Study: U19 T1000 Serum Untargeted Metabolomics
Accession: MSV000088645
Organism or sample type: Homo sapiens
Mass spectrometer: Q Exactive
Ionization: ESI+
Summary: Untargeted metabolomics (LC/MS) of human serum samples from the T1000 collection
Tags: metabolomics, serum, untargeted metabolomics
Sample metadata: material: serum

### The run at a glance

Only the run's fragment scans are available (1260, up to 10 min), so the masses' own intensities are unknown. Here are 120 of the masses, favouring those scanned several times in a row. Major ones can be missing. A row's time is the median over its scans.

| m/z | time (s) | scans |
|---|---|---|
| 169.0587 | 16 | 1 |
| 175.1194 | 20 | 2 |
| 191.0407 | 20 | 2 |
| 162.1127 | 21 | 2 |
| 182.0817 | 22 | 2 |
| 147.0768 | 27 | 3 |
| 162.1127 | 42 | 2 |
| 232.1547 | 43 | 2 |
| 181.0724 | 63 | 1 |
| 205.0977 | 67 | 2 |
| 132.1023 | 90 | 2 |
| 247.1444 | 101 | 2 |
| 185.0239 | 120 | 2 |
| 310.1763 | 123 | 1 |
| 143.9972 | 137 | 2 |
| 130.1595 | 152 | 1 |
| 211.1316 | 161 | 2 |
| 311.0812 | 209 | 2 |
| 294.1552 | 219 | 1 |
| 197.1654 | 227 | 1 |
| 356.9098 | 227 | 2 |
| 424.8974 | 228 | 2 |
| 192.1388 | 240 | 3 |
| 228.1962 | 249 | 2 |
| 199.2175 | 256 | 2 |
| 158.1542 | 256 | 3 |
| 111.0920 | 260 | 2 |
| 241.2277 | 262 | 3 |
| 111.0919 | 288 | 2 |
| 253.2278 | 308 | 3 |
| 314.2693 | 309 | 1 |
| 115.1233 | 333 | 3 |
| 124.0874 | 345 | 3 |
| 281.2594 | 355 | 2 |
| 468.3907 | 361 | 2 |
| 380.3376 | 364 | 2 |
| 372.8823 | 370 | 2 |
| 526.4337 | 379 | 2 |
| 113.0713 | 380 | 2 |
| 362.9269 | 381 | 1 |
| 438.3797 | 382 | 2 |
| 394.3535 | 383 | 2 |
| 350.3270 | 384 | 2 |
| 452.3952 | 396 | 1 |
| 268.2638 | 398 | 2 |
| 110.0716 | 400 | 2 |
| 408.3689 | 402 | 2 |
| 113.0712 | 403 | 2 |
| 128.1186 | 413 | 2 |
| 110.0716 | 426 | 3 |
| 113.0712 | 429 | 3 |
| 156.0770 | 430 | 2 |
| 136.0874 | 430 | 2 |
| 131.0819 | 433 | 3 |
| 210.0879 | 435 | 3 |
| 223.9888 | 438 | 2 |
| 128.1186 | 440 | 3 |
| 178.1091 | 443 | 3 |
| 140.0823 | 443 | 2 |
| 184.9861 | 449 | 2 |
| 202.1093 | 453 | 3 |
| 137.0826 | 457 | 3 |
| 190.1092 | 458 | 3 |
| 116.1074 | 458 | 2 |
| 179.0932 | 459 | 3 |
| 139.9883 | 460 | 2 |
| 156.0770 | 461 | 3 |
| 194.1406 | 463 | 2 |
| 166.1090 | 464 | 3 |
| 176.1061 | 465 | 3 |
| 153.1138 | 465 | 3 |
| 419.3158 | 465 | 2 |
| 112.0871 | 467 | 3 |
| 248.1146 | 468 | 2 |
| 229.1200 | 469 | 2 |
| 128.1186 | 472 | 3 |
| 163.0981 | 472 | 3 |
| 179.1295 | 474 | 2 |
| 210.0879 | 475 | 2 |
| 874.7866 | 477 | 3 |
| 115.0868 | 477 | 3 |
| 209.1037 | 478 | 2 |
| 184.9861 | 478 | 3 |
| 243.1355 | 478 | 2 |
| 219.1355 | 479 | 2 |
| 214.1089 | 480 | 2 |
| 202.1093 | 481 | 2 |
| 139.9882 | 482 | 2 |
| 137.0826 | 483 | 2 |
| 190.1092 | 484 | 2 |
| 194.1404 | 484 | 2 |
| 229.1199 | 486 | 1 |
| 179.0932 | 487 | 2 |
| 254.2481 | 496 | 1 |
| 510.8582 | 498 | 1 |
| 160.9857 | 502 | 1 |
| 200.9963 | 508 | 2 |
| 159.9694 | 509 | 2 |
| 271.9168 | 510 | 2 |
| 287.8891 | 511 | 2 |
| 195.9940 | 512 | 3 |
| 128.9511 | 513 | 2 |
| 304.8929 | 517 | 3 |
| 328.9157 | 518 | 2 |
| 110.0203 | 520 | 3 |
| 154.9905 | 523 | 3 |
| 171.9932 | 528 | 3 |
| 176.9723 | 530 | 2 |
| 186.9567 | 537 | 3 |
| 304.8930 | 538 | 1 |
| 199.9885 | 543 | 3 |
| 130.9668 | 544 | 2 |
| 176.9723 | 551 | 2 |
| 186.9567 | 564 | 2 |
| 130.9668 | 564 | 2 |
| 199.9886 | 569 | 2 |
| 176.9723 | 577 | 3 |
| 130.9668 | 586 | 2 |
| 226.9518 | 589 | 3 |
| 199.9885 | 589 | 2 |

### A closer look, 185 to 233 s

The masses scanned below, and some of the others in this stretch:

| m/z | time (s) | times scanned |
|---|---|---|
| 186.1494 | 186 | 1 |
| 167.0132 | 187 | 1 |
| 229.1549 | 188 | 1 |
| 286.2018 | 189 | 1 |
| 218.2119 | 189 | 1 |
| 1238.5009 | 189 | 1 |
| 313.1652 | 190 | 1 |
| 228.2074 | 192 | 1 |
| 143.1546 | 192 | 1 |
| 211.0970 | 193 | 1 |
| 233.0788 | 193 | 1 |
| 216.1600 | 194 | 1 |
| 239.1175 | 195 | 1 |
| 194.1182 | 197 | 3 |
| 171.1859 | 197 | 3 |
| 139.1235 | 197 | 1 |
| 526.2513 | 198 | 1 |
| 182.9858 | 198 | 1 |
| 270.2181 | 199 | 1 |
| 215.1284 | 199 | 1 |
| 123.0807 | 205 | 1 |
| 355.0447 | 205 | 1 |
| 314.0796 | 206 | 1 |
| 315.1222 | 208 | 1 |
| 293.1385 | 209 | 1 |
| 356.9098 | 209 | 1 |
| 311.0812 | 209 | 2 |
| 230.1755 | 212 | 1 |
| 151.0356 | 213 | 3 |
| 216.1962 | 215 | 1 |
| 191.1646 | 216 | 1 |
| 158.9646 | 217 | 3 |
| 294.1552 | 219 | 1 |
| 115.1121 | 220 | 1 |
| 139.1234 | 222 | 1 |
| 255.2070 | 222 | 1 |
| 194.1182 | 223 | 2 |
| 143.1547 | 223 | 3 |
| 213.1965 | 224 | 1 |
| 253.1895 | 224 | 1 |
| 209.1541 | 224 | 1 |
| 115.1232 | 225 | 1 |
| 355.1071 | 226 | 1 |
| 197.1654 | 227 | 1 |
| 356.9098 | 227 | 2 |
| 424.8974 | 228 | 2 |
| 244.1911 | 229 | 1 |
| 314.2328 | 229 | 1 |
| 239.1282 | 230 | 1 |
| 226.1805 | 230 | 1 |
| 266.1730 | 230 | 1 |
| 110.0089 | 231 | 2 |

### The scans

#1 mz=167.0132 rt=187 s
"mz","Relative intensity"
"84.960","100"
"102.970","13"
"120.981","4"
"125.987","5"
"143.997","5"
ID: Likely inorganic or metal-containing ion.

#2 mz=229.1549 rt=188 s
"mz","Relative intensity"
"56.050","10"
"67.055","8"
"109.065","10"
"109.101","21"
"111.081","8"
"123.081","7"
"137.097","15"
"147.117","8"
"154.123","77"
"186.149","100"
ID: C11H21N2O3+; most likely C11H20N2O3 as [M+H]+. No structure assigned.
Fragment ions:
- 56.050 C3H6N+
- 67.055 C5H7+
- 109.065 C7H9O+
- 109.101 C8H13+
- 111.081 C7H11O+
- 123.081 C8H11O+
- 137.097 C9H13O+ (C2H8N2O2 lost)
- 154.123 C9H16NO+ (C2H5NO2 lost)
- 186.149 C10H20NO2+ (HNCO lost)
Candidates for C11H20N2O3 [M+H]+, with the chance of each:
- 0.30 Desthiobiotin methyl ester, COC(=O)CCCCCC1NC(=O)NC1C
- 0.70 not listed

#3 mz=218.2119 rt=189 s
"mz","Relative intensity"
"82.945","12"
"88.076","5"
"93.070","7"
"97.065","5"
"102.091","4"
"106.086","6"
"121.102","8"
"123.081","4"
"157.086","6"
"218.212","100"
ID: Ion formula probably C12H28NO2+.

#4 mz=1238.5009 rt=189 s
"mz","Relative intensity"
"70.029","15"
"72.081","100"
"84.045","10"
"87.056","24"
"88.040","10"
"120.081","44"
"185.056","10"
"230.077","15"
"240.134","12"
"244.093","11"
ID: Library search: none. No confident formula. Low-mass fragments fit 120.081 C8H10N+, 88.040 C3H6NO2+, 87.056 C3H7N2O+, 84.045 C4H6NO+, 72.081 C4H10N+, 70.029 C3H4NO+.

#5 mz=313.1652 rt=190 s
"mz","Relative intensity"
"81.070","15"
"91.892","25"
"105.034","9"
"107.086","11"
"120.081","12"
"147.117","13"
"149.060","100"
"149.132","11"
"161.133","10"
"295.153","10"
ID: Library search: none. Ranked ion formulas (unconfirmed): C16H25O6+, score 0.82. The first would be C16H24O6 as [M+H]+. Assuming C16H25O6+: peaks explained: 161.133 C12H17+, 149.132 C11H17+, 149.060 C9H9O2+, 147.117 C11H15+, 107.086 C8H11+, 105.034 C7H5O+, 81.070 C6H9+.

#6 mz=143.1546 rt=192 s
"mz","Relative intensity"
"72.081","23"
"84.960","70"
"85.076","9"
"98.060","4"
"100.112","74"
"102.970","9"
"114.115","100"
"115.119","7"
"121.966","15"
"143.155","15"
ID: C8H19N2+; most likely C8H18N2 as [M+H]+. No structure assigned.
Fragment ions:
- 72.081 C4H10N+ (C4H9N lost)
- 85.076 C4H9N2+ (C4H10 lost)
- 100.112 C6H14N+ (C2H5N lost)
- 143.155 precursor

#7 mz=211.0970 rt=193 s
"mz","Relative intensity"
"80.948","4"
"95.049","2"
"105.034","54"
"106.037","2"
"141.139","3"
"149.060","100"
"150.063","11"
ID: [M+H]+ of C11H14O4, probably 2-(2-Hydroxyethoxy)ethyl benzoate, O=C(OCCOCCO)c1ccccc1. Likely class: Benzene and substituted derivatives.
Fragment ions:
- 105.034 C7H5O+ benzoyl
- 149.060 C9H9O2+ (piece *CCOC(=O)c1ccccc1)
Candidates for C11H14O4 [M+H]+, with the chance of each:
- 0.75 2-(2-Hydroxyethoxy)ethyl benzoate, O=C(OCCOCCO)c1ccccc1
- 0.25 not listed

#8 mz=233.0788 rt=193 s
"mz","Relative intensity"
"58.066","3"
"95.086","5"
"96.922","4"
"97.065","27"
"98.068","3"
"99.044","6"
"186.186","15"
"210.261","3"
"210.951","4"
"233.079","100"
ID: Comes out with scan 7, and together they fit one molecule, C11H14O4, as [M+H]+ there and [M+Na]+ here. So this ion is probably C11H14NaO4+.
Fragment ions:
- 95.086 C7H11+
- 97.065 C6H9O+
- 99.044 C5H7O2+
- 233.079 precursor

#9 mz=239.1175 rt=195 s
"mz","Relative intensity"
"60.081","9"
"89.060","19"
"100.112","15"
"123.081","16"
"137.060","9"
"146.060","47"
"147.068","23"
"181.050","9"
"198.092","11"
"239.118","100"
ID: C15H15N2O+; most likely C15H14N2O as [M+H]+. No structure assigned. This scan alone may not settle the call.
Fragment ions:
- 123.081 C8H11O+
- 146.060 C9H8NO+ (C6H7N lost)
- 147.068 C9H9NO+•
- 198.092 C13H12NO+ (C2H3N lost)
- 239.118 precursor

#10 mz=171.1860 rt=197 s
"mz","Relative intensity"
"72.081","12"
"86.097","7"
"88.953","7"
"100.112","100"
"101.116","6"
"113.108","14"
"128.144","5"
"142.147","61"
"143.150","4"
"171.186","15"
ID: C10H23N2+; most likely C10H22N2 as [M+H]+. No structure assigned.
Fragment ions:
- 72.081 C4H10N+ (C6H13N lost)
- 86.097 C5H12N+ (C5H11N lost)
- 100.112 C6H14N+ (C4H9N lost)
- 113.108 C6H13N2+ (C4H10 lost)
- 128.144 C8H18N+ (C2H5N lost)
- 171.186 precursor
Candidates for C10H22N2 [M+H]+, with the chance of each:
- 0.17 N,N,N',N'-tetraethylethene-1,2-diamine, CCN(C=CN(CC)CC)CC
- 0.83 not listed

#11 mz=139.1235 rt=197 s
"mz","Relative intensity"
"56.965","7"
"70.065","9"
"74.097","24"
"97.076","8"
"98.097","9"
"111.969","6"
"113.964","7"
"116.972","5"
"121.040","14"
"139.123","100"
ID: Ion formula probably C8H15N2+. This spectrum alone may not be enough to confirm it.
Fragment ions:
- 70.065 C4H8N+ (C4H7N lost)
- 74.097 C4H12N+ (C4H3N lost)
- 97.076 C5H9N2+ (C3H6 lost)
- 98.097 C6H12N+ (C2H3N lost)
- 139.123 precursor

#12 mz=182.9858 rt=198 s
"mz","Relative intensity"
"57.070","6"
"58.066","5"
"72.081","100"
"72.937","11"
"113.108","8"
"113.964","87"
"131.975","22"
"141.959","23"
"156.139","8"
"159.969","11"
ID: Probably not a sample metabolite as such: iron adduct ion, FeC5H7N2O2+.

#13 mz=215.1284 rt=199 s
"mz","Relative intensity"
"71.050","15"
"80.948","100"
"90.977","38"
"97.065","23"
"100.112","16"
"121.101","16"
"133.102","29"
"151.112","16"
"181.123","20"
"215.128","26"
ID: Ion formula probably C11H19O4+. Some main peaks are unassigned, so the spectrum may be mixed.

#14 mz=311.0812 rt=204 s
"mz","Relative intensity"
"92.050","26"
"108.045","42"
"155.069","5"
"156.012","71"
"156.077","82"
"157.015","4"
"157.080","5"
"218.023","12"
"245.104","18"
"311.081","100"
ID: Putatively Sulfadimethoxine (C12H14N4O4S, [M+H]+): COc1cc(NS(=O)(=O)c2ccc(N)cc2)nc(OC)n1 The isomer Sulfadoxine (COc1ncnc(NS(=O)(=O)c2ccc(N)cc2)c1OC) fits about as well.
Fragment ions:
- 92.050 C6H6N+
- 108.045 C6H6NO+
- 156.012 C6H6NO2S+
- 156.077 C6H10N3O2+
- 218.023 C6H8N3O4S+ (C6H7N lost)
- 245.104 C12H13N4O2+ (H2O2S lost)
- 311.081 precursor

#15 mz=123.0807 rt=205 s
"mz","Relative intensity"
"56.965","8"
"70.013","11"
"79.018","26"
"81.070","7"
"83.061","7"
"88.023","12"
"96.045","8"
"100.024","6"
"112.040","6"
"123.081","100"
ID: C8H11O+; most likely C8H10O as [M+H]+. No structure assigned.

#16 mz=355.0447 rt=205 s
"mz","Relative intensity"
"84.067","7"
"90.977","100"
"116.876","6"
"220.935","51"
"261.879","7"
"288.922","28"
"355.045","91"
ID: Appears at about the same time as scan 14, and the two masses fit one molecule, C12H14N4O4S, as [M+H]+ there and [M+2Na-H]+ here. From this scan alone: Likely inorganic or metal-containing ion.

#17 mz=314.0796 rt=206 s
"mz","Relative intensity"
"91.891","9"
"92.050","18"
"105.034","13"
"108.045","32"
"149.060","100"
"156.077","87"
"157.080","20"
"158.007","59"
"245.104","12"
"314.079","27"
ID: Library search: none. No confident formula. Low-mass fragments fit 156.077 C6H10N3O2+, 108.045 C6H6NO+, 92.050 C6H6N+.

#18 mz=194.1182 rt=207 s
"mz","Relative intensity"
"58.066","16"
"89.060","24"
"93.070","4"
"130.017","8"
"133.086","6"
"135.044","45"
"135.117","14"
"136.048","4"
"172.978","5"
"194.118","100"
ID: Ion formula probably C11H16NO2+.
Fragment ions:
- 58.066 C3H8N+
- 93.070 C7H9+
- 135.044 C8H7O2+ (C3H9N lost)
- 135.117 C10H15+ (CHNO2 lost)
- 194.118 precursor
Candidates for C11H16NO2 [M]+, with the chance of each:
- 0.39 (3-carboxyphenyl)methyl-trimethylazanium, C[N+](C)(C)Cc1cccc(C(=O)O)c1
- 0.05 (4-carboxyphenyl)methyl-trimethylazanium, C[N+](C)(C)Cc1ccc(C(=O)O)cc1
- 0.56 not listed

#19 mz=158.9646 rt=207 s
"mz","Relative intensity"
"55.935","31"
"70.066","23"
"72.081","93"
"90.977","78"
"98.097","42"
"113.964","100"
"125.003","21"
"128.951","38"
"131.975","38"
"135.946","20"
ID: Likely salt cluster ion.

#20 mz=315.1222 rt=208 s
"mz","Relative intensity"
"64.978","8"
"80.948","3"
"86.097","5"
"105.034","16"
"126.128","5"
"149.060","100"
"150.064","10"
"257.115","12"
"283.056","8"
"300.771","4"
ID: [M+H]+ of C18H18O5, probably Diethylene glycol dibenzoate, O=C(OCCOCCOC(=O)c1ccccc1)c1ccccc1. This scan alone may not settle the call.
Fragment ions:
- 105.034 C7H5O+ benzoyl
- 149.060 C9H9O2+ (piece *CCOC(=O)c1ccccc1)
Candidates for C18H18O5 [M+H]+, with the chance of each:
- 0.78 Diethylene glycol dibenzoate, O=C(OCCOCCOC(=O)c1ccccc1)c1ccccc1
- 0.22 not listed

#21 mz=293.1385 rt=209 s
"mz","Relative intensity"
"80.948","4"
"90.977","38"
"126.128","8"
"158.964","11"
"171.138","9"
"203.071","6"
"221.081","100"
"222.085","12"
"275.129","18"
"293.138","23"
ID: Ion formula probably C16H21O5+.
Fragment ions:
- 203.071 C12H11O3+ (C4H10O2 lost)
- 221.081 C12H13O4+ (C4H8O lost)
- 275.129 C16H19O4+ (H2O lost)
- 293.138 precursor
Candidates for C16H20O5 [M+H]+, with the chance of each:
- 0.10 Coriandrone B, COc1cc2c(c3c1CC(O)C(C)(C)O3)C(=O)OC(C)C2
- 0.04 Coriandrone A, COc1cc2c(c3c1CC(C(C)(C)O)O3)C(=O)OC(C)C2
- 0.86 not listed

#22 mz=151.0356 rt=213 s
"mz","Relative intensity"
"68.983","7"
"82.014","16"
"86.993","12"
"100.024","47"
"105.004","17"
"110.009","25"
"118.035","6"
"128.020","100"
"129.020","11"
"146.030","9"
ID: Probably not a sample metabolite as such: magnesium adduct ion, MgC5H7N2O2+.

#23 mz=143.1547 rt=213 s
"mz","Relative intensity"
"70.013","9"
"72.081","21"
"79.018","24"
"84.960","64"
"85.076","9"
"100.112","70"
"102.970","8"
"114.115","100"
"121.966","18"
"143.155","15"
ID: C8H19N2+; most likely C8H18N2 as [M+H]+. No structure assigned.
Fragment ions:
- 72.081 C4H10N+ (C4H9N lost)
- 85.076 C4H9N2+ (C4H10 lost)
- 100.112 C6H14N+ (C2H5N lost)
- 143.155 precursor

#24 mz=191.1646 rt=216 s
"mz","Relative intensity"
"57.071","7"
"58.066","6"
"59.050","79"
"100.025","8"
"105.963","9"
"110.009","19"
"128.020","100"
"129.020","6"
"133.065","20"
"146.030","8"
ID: C10H23O3+; most likely C10H22O3 as [M+H]+. No structure assigned. Some main peaks are unassigned, so the spectrum may be mixed.

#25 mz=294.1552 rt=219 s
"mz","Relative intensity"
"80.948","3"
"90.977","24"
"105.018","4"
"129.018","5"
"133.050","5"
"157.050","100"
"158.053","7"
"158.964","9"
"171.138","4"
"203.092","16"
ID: [M+NH4]+ of C12H20O7, probably Triethyl citrate, CCOC(=O)CC(O)(CC(=O)OCC)C(=O)OCC. Likely class: Carboxylic acids and derivatives.
Fragment ions:
- 129.018 C5H5O4+
- 133.050 C5H9O4+
- 157.050 C7H9O4+
- 203.092 C9H15O5+ (C3H9NO2 lost)
Candidates for C12H20O7 [M+NH4]+, with the chance of each:
- 0.89 Triethyl citrate, CCOC(=O)CC(O)(CC(=O)OCC)C(=O)OCC
- 0.11 not listed

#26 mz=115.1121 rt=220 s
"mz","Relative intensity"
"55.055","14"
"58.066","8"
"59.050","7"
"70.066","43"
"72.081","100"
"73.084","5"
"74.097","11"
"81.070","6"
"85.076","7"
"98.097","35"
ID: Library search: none. No confident formula. Low-mass fragments fit 85.076 C4H9N2+, 74.097 C4H12N+, 72.081 C4H10N+, 70.066 C4H8N+, 59.050 C3H7O+, 58.066 C3H8N+, 55.055 C4H7+.

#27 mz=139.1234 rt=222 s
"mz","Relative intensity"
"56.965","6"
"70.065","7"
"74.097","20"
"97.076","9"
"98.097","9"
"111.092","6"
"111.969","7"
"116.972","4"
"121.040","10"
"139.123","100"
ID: Ion formula probably C8H15N2+. This spectrum alone may not be enough to confirm it.
Fragment ions:
- 70.065 C4H8N+ (C4H7N lost)
- 74.097 C4H12N+ (C4H3N lost)
- 97.076 C5H9N2+ (C3H6 lost)
- 98.097 C6H12N+ (C2H3N lost)
- 111.092 C6H11N2+ (C2H4 lost)
- 139.123 precursor

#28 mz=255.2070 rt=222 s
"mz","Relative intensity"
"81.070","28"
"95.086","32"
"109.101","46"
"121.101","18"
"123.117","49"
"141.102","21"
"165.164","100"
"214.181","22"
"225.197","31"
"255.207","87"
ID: Ion formula probably C14H27N2O2+.
Fragment ions:
- 81.070 C6H9+
- 95.086 C7H11+
- 109.101 C8H13+
- 121.101 C9H13+
- 123.117 C9H15+
- 141.102 C7H13N2O+
- 165.164 C12H21+ (C2H6N2O2 lost)
- 214.181 C12H24NO2+ (C2H3N lost)
- 225.197 C13H25N2O+ (CH2O lost)
- 255.207 precursor

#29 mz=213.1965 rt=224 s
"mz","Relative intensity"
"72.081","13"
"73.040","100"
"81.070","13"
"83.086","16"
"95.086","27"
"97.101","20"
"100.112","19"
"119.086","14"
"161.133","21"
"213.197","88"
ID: C12H25N2O+; most likely C12H24N2O as [M+H]+. No structure assigned.
Fragment ions:
- 72.081 C4H10N+
- 73.040 C2H5N2O+
- 81.070 C6H9+
- 83.086 C6H11+
- 95.086 C7H11+
- 97.101 C7H13+
- 100.112 C6H14N+
- 213.197 precursor

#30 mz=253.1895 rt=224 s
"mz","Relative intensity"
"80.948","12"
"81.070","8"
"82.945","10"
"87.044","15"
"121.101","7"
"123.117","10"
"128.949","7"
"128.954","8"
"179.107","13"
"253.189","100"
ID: Composition C12H26N2NaO2+; not identified further. This ion alone may not settle the call.

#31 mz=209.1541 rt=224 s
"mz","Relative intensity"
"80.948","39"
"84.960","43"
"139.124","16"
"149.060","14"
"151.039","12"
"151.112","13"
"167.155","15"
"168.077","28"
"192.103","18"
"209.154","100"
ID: Ion formula probably C13H21O2+. Some main peaks are unassigned, so the spectrum may be mixed.

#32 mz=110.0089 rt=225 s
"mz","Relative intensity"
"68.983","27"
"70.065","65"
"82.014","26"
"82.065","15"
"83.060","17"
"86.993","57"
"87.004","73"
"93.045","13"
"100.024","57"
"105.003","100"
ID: Probably not a sample metabolite as such: magnesium adduct ion, MgC3H4NO2+.

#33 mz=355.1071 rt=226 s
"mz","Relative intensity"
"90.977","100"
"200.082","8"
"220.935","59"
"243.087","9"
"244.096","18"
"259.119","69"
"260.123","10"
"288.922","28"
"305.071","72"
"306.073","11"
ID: Composition C14H19N4O5S+; not identified further. This scan alone may not settle the call. Some main peaks are unassigned, so the spectrum may be mixed.

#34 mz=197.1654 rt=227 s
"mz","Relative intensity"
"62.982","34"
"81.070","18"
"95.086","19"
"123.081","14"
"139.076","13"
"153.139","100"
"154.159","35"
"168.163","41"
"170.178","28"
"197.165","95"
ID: Ion formula probably C11H21N2O+.
Fragment ions:
- 81.070 C6H9+
- 95.086 C7H11+
- 123.081 C8H11O+ (C3H10N2 lost)
- 153.139 C9H17N2+ (C2H4O lost)
- 154.159 C10H20N+ (HNCO lost)
- 197.165 precursor
Candidates for C11H20N2O [M+H]+, with the chance of each:
- 0.10 CC(C)=CCCC(C)=CCNC(N)=O (in silico)
- 0.90 not listed

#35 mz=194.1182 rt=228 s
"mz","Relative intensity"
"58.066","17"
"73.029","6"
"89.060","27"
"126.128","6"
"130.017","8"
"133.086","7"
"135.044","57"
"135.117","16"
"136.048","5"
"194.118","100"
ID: Ion formula probably C11H16NO2+.
Fragment ions:
- 58.066 C3H8N+
- 73.029 C3H5O2+
- 135.044 C8H7O2+ (C3H9N lost)
- 135.117 C10H15+ (CHNO2 lost)
- 194.118 precursor
Candidates for C11H16NO2 [M]+, with the chance of each:
- 0.39 (3-carboxyphenyl)methyl-trimethylazanium, C[N+](C)(C)Cc1cccc(C(=O)O)c1
- 0.05 (4-carboxyphenyl)methyl-trimethylazanium, C[N+](C)(C)Cc1ccc(C(=O)O)cc1
- 0.56 not listed

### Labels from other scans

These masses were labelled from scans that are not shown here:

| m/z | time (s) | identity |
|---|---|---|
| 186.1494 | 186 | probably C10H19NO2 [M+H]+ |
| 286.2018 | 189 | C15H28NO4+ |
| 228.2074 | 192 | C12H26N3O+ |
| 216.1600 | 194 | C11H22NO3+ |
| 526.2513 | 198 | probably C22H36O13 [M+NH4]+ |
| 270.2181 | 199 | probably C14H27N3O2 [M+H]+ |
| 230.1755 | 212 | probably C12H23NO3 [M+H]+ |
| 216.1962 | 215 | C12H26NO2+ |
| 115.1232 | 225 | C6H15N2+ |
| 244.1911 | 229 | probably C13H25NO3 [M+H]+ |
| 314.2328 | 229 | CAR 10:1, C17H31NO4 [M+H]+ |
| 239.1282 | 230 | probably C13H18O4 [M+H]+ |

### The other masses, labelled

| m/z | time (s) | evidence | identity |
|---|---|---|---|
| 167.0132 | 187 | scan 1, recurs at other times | probably an inorganic or metal-containing ion (perhaps background, or a peak's tail) |
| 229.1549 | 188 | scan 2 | probably C11H20N2O3 [M+H]+ |
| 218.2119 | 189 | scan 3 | tentatively C12H28NO2+ |
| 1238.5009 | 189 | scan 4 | unassigned |
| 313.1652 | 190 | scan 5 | unassigned |
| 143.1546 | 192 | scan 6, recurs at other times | probably C8H18N2 [M+H]+ (perhaps background, or a peak's tail) |
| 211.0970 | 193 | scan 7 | likely 2-(2-Hydroxyethoxy)ethyl benzoate, C11H14O4 [M+H]+, usually a lab contaminant |
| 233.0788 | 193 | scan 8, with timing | probably [M+Na]+ of the molecule that gives 211.0970 (likely 2-(2-Hydroxyethoxy)ethyl benzoate), usually a lab contaminant |
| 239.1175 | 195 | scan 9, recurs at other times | probably C15H14N2O [M+H]+ (perhaps background, or a peak's tail) |
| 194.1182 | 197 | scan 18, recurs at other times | tentatively C11H16NO2+ (perhaps background, or a peak's tail) |
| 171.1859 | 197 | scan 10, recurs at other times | probably C10H22N2 [M+H]+ (perhaps background, or a peak's tail) |
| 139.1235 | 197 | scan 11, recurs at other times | tentatively C8H15N2+ (perhaps background, or a peak's tail) |
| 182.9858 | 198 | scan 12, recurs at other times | probably an iron adduct ion (perhaps background, or a peak's tail) |
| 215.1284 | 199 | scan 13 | tentatively C11H19O4+ (the spectrum may be mixed) |
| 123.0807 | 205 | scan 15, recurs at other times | probably C8H10O [M+H]+ (perhaps background, or a peak's tail) |
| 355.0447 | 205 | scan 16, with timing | probably [M+2Na-H]+ of the molecule that gives 311.0812 (putatively Sulfadimethoxine or an isomer), often an added standard |
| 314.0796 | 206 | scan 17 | unassigned |
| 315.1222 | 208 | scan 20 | likely Diethylene glycol dibenzoate, C18H18O5 [M+H]+, usually a lab contaminant |
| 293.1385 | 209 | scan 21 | tentatively C16H21O5+ |
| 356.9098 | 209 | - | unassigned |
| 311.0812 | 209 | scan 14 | putatively Sulfadimethoxine or an isomer, C12H14N4O4S [M+H]+, often an added standard |
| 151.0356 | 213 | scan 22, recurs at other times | probably a magnesium adduct ion (perhaps background, or a peak's tail) |
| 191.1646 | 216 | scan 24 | probably C10H22O3 [M+H]+ (the spectrum may be mixed) |
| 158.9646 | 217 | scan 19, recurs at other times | probably a salt cluster ion (perhaps background, or a peak's tail) |
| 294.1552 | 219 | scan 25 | likely Triethyl citrate, C12H20O7 [M+NH4]+, usually a lab contaminant |
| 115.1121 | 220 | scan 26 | unassigned |
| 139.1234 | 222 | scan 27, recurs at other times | tentatively C8H15N2+ (perhaps background, or a peak's tail) |
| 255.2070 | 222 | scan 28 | tentatively C14H27N2O2+ |
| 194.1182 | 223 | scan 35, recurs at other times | tentatively C11H16NO2+ (perhaps background, or a peak's tail) |
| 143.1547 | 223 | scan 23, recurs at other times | probably C8H18N2 [M+H]+ (perhaps background, or a peak's tail) |
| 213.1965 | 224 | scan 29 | probably C12H24N2O [M+H]+ |
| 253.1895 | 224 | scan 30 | probably C12H26N2NaO2+ |
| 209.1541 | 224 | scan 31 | tentatively C13H21O2+ (the spectrum may be mixed) |
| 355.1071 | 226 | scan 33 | probably C14H19N4O5S+ (the spectrum may be mixed) |
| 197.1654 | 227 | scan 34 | tentatively C11H21N2O+ |
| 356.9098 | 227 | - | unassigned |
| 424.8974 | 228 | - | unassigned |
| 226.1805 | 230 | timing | probably [M+H-H2O]+ of the molecule that gives 244.1911 (C13H25NO3) |
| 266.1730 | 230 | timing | probably [M+Na]+ of the molecule that gives 244.1911 (C13H25NO3) |
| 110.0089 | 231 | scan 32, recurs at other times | probably a magnesium adduct ion (perhaps background, or a peak's tail) |

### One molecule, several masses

- At 193 s, 2 masses probably come from one molecule, likely 2-(2-Hydroxyethoxy)ethyl benzoate (C11H14O4), usually a lab contaminant: 211.0970 [M+H]+ and 233.0788 [M+Na]+.
- At 209 s, 2 masses probably come from one molecule, putatively Sulfadimethoxine or an isomer (C12H14N4O4S), often an added standard: 311.0812 [M+H]+ and 355.0447 [M+2Na-H]+.
- At 229 s, 3 masses probably come from one molecule, C13H25NO3: 244.1911 [M+H]+, 266.1730 [M+Na]+ and 226.1805 [M+H-H2O]+.